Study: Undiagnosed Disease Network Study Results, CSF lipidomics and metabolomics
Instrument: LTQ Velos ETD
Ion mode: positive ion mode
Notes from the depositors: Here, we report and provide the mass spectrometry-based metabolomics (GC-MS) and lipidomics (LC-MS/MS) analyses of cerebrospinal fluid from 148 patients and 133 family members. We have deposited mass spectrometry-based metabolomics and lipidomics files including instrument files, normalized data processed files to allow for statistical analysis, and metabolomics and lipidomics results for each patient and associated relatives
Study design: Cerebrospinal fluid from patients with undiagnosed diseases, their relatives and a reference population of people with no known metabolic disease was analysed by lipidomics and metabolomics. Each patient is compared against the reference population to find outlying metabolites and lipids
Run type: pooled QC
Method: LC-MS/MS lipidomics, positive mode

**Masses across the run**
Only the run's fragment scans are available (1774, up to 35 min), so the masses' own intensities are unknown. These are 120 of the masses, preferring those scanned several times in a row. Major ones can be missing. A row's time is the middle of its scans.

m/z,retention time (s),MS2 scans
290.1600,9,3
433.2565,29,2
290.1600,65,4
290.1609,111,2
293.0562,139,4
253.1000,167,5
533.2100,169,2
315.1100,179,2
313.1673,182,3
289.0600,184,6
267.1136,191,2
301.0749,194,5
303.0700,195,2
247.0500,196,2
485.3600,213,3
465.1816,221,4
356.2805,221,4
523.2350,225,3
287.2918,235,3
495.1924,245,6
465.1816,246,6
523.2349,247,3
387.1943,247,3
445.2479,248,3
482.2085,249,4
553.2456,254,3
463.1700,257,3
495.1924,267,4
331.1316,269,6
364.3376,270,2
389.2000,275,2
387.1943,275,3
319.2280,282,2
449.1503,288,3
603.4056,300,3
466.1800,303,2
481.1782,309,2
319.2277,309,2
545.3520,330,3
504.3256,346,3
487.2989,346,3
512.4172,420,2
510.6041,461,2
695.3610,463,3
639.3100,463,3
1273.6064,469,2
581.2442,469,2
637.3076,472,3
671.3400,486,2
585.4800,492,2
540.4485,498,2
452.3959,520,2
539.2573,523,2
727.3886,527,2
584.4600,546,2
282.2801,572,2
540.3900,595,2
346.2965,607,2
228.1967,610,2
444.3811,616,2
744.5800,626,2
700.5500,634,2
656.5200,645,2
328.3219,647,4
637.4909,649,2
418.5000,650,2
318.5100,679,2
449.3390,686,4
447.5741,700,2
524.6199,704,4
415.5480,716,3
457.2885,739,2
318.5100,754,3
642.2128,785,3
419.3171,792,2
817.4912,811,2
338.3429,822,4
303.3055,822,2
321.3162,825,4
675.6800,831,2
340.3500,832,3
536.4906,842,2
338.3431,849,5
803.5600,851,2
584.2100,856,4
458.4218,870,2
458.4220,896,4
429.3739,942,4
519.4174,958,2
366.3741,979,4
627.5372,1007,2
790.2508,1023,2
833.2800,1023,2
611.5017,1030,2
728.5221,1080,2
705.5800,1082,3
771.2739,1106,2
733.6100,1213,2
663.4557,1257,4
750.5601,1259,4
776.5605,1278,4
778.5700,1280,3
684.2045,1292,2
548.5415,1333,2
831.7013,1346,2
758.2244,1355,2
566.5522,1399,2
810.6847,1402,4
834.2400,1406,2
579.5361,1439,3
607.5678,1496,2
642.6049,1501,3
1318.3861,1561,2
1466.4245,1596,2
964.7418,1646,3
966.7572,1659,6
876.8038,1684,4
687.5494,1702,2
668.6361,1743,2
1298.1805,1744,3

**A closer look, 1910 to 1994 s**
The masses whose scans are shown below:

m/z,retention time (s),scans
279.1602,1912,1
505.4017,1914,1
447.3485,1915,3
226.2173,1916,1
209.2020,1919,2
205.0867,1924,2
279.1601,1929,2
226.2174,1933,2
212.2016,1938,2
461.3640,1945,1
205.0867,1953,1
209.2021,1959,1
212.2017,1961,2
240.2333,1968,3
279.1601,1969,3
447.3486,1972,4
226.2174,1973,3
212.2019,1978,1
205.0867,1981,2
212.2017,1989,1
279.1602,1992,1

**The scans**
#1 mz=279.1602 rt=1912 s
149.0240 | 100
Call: Ion C16H23O4+, likely [M+H]+ of C16H22O4; structure open. Confidence 0.80. Class: Benzene and substituted derivatives.
Annotated peaks:
149.0240: C8H5O3+
Possible structures for C16H22O4 [M+H]+ (probability):
Dibutyl phthalate, CCCCOC(=O)c1ccccc1C(=O)OCCCC, p=0.35
Diisobutyl phthalate, CC(C)COC(=O)c1ccccc1C(=O)OCC(C)C, p=0.08
Octyl hydrogen phthalate, CCCCCCCCOC(=O)c1ccccc1C(=O)O, p=0.06
other, p=0.51

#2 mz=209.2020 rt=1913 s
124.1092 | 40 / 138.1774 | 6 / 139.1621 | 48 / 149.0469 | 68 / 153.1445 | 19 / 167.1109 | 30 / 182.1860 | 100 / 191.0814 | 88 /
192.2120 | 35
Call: Best ion formula, uncertain: C13H25N2+. A better scan would help confirm this.

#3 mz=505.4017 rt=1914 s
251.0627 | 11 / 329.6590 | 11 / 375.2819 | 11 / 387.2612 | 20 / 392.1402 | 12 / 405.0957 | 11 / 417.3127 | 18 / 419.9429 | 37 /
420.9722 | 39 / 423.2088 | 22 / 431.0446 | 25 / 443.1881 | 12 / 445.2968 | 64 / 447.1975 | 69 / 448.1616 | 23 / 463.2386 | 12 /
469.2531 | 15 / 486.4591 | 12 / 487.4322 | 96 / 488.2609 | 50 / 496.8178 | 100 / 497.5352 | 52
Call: Best ion formula, uncertain: C30H53N2O4+. A better scan would help confirm this.

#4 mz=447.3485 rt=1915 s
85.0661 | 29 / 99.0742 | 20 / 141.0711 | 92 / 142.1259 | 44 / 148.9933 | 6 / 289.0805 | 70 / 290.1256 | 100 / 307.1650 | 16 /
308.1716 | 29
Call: Best ion formula, uncertain: C28H47O4+. Much of the strong signal is not assigned to this ion.

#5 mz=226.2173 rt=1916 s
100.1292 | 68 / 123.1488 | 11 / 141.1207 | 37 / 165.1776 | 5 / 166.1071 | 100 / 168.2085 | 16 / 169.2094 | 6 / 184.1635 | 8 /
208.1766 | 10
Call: Best ion formula, uncertain: C14H28NO+. A better scan would help confirm this.

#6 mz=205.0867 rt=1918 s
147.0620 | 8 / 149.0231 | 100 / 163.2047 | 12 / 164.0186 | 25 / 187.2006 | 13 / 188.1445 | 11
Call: Best ion formula, uncertain: C12H13O3+. A better scan would help confirm this. Confidence 0.73.
Annotated peaks:
149.0231: C8H5O3+
Possible structures for C12H14O4 [M+H-H2O]+ (probability):
Diethyl phthalate, CCOC(=O)c1ccccc1C(=O)OCC, p=0.12
other, p=0.88

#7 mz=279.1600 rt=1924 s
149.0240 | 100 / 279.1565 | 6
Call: Ion C16H23O4+, likely [M+H]+ of C16H22O4; structure open. Confidence 0.74. Class: Benzene and substituted derivatives.
Annotated peaks:
149.0240: C8H5O3+
Possible structures for C16H22O4 [M+H]+ (probability):
Dibutyl phthalate, CCCCOC(=O)c1ccccc1C(=O)OCCCC, p=0.35
Diisobutyl phthalate, CC(C)COC(=O)c1ccccc1C(=O)OCC(C)C, p=0.08
Octyl hydrogen phthalate, CCCCCCCCOC(=O)c1ccccc1C(=O)O, p=0.06
other, p=0.51

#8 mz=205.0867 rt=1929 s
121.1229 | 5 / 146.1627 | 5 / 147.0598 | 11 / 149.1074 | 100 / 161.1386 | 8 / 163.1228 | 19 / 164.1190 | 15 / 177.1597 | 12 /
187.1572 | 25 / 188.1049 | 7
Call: Best ion formula, uncertain: C12H13O3+. A better scan would help confirm this. Much of the strong signal is not assigned to this ion.

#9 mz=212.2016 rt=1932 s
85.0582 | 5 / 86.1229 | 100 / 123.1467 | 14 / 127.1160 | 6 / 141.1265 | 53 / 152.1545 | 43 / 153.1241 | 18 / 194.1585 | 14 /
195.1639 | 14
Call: Best ion formula, uncertain: C13H26NO+. A better scan would help confirm this.

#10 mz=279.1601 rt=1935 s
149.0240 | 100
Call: Ion C16H23O4+, likely [M+H]+ of C16H22O4; structure open. Confidence 0.78. Class: Benzene and substituted derivatives.
Annotated peaks:
149.0240: C8H5O3+
Possible structures for C16H22O4 [M+H]+ (probability):
Dibutyl phthalate, CCCCOC(=O)c1ccccc1C(=O)OCCCC, p=0.30
Diisobutyl phthalate, CC(C)COC(=O)c1ccccc1C(=O)OCC(C)C, p=0.07
Octyl hydrogen phthalate, CCCCCCCCOC(=O)c1ccccc1C(=O)O, p=0.06
other, p=0.57

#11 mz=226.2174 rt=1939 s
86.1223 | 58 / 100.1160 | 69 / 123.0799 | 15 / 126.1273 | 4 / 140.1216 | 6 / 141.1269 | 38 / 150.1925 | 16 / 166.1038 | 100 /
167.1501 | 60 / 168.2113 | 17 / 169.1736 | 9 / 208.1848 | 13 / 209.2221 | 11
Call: Best ion formula, uncertain: C14H28NO+. A better scan would help confirm this.

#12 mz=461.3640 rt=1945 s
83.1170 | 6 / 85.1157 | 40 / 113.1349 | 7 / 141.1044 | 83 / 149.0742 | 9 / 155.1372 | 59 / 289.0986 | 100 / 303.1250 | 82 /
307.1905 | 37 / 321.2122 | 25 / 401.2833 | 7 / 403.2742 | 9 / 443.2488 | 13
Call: Best ion formula, uncertain: C29H49O4+. A better scan would help confirm this. Much of the strong signal is not assigned to this ion.

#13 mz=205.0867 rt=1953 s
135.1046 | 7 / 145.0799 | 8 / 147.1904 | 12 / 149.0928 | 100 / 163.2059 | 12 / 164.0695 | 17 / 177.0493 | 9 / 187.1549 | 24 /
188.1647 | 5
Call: The ion is C12H13O3+. A better scan would help confirm this. Much of the strong signal is not assigned to this ion.

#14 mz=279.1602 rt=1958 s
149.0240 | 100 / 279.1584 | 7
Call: Ion C16H23O4+, likely [M+H]+ of C16H22O4; structure open. Confidence 0.89. Class: Benzene and substituted derivatives.
Annotated peaks:
279.1584: precursor
149.0240: C8H5O3+
Possible structures for C16H22O4 [M+H]+ (probability):
Dibutyl phthalate, CCCCOC(=O)c1ccccc1C(=O)OCCCC, p=0.35
Diisobutyl phthalate, CC(C)COC(=O)c1ccccc1C(=O)OCC(C)C, p=0.07
Octyl hydrogen phthalate, CCCCCCCCOC(=O)c1ccccc1C(=O)O, p=0.06
other, p=0.52

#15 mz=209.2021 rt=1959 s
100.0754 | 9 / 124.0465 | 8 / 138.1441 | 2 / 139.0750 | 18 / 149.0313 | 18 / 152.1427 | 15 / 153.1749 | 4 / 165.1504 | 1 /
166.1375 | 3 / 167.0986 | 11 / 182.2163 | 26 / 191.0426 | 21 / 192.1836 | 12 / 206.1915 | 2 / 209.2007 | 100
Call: Reads as siloxane background ion. A better scan would help confirm this. Confidence 0.93.

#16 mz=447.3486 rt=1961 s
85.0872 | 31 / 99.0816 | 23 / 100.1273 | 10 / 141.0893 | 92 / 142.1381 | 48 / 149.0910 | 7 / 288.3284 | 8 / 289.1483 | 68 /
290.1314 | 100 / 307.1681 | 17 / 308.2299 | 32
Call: Best ion formula, uncertain: C28H47O4+. Much of the strong signal is not assigned to this ion.

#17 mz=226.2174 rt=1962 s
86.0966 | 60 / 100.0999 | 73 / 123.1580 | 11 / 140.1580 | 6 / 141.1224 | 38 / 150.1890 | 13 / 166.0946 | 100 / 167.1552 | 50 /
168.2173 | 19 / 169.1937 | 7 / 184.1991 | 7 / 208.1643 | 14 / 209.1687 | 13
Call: Best ion formula, uncertain: C14H28NO+. A better scan would help confirm this.

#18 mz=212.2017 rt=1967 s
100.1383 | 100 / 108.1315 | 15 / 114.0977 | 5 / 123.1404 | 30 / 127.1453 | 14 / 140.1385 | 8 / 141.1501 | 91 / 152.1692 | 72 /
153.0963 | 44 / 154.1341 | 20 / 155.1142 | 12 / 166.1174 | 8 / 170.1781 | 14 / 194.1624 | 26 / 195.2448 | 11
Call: Best ion formula, uncertain: C13H26NO+.

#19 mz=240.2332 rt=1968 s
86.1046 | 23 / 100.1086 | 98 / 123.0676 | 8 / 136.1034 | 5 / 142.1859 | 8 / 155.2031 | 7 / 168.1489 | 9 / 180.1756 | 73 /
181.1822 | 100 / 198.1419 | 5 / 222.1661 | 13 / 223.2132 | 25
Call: Best ion formula, uncertain: C15H30NO+. A better scan would help confirm this.

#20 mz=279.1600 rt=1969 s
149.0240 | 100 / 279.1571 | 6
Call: Ion C16H23O4+, likely [M+H]+ of C16H22O4; structure open. Confidence 0.78.
Annotated peaks:
279.1571: precursor
149.0240: C8H5O3+
Possible structures for C16H22O4 [M+H]+ (probability):
Dibutyl phthalate, CCCCOC(=O)c1ccccc1C(=O)OCCCC, p=0.30
Diisobutyl phthalate, CC(C)COC(=O)c1ccccc1C(=O)OCC(C)C, p=0.05
Octyl hydrogen phthalate, CCCCCCCCOC(=O)c1ccccc1C(=O)O, p=0.05
other, p=0.60

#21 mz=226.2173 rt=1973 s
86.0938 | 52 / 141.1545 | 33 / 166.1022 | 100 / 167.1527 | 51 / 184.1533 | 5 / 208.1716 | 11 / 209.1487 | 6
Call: Best ion formula, uncertain: C14H28NO+. A better scan would help confirm this.

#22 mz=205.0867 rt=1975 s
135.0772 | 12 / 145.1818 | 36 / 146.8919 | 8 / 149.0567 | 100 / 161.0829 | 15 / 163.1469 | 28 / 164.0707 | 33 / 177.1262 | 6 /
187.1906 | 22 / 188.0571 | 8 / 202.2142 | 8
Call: Best ion formula, uncertain: C12H13O3+. A better scan would help confirm this. Much of the strong signal is not assigned to this ion.

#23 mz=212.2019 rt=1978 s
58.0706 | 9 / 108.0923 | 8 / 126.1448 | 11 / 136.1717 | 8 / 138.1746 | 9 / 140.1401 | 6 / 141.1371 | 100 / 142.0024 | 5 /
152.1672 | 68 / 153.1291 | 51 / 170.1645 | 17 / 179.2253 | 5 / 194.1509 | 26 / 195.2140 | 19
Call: Best ion formula, uncertain: C13H26NO+. A better scan would help confirm this.

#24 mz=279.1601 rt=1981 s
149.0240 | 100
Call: Ion C16H23O4+, likely [M+H]+ of C16H22O4; structure open. Confidence 0.78. Class: Benzene and substituted derivatives.
Annotated peaks:
149.0240: C8H5O3+
Possible structures for C16H22O4 [M+H]+ (probability):
Dibutyl phthalate, CCCCOC(=O)c1ccccc1C(=O)OCCCC, p=0.30
Diisobutyl phthalate, CC(C)COC(=O)c1ccccc1C(=O)OCC(C)C, p=0.07
Octyl hydrogen phthalate, CCCCCCCCOC(=O)c1ccccc1C(=O)O, p=0.06
other, p=0.57

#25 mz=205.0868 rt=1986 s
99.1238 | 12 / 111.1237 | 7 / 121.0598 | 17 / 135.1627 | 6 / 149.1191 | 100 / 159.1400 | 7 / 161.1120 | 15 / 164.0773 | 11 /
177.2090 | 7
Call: The ion is C12H13O3+. A better scan would help confirm this.

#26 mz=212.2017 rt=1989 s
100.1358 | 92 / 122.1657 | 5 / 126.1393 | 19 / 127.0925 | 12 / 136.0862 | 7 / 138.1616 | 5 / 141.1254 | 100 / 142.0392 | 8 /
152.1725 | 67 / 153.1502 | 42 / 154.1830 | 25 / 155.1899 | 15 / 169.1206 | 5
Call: Best ion formula, uncertain: C13H26NO+. A better scan would help confirm this.

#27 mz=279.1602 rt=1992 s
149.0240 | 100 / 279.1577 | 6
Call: Ion C16H23O4+, likely [M+H]+ of C16H22O4; structure open. Confidence 0.85. Class: Benzene and substituted derivatives.
Annotated peaks:
279.1577: precursor
149.0240: C8H5O3+
Possible structures for C16H22O4 [M+H]+ (probability):
Dibutyl phthalate, CCCCOC(=O)c1ccccc1C(=O)OCCCC, p=0.35
Diisobutyl phthalate, CC(C)COC(=O)c1ccccc1C(=O)OCC(C)C, p=0.06
Octyl hydrogen phthalate, CCCCCCCCOC(=O)c1ccccc1C(=O)O, p=0.06
other, p=0.53

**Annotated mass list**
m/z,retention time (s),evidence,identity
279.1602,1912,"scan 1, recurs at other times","probably C16H22O4 [M+H]+ (perhaps background, or a peak's tail)"
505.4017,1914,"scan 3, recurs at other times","tentatively C30H53N2O4+ (perhaps background, or a peak's tail)"
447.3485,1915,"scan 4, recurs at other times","tentatively C28H47O4+ (the spectrum may be mixed) (perhaps background, or a peak's tail)"
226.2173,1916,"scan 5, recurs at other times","tentatively C14H28NO+ (perhaps background, or a peak's tail)"
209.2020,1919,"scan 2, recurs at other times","tentatively C13H25N2+ (perhaps background, or a peak's tail)"
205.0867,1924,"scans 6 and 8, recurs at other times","tentatively C12H13O3+ (perhaps background, or a peak's tail)"
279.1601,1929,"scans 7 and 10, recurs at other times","probably C16H22O4 [M+H]+ (perhaps background, or a peak's tail)"
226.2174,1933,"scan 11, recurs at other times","tentatively C14H28NO+ (perhaps background, or a peak's tail)"
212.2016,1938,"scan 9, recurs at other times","tentatively C13H26NO+ (perhaps background, or a peak's tail)"
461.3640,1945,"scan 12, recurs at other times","tentatively C29H49O4+ (the spectrum may be mixed) (perhaps background, or a peak's tail)"
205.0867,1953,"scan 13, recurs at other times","probably C12H13O3+ (the spectrum may be mixed) (perhaps background, or a peak's tail)"
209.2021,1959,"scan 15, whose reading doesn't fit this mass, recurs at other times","unknown (perhaps background, or a peak's tail)"
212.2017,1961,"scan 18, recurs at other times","tentatively C13H26NO+ (perhaps background, or a peak's tail)"
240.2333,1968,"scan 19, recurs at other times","tentatively C15H30NO+ (perhaps background, or a peak's tail)"
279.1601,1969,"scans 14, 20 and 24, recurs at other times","probably C16H22O4 [M+H]+ (perhaps background, or a peak's tail)"
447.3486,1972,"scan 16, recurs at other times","tentatively C28H47O4+ (the spectrum may be mixed) (perhaps background, or a peak's tail)"
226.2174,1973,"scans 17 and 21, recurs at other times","tentatively C14H28NO+ (perhaps background, or a peak's tail)"
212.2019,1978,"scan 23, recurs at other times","tentatively C13H26NO+ (perhaps background, or a peak's tail)"
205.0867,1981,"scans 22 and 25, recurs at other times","tentatively C12H13O3+ (the spectrum may be mixed) (perhaps background, or a peak's tail)"
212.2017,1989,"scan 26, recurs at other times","tentatively C13H26NO+ (perhaps background, or a peak's tail)"
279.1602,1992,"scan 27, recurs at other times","probably C16H22O4 [M+H]+ (perhaps background, or a peak's tail)"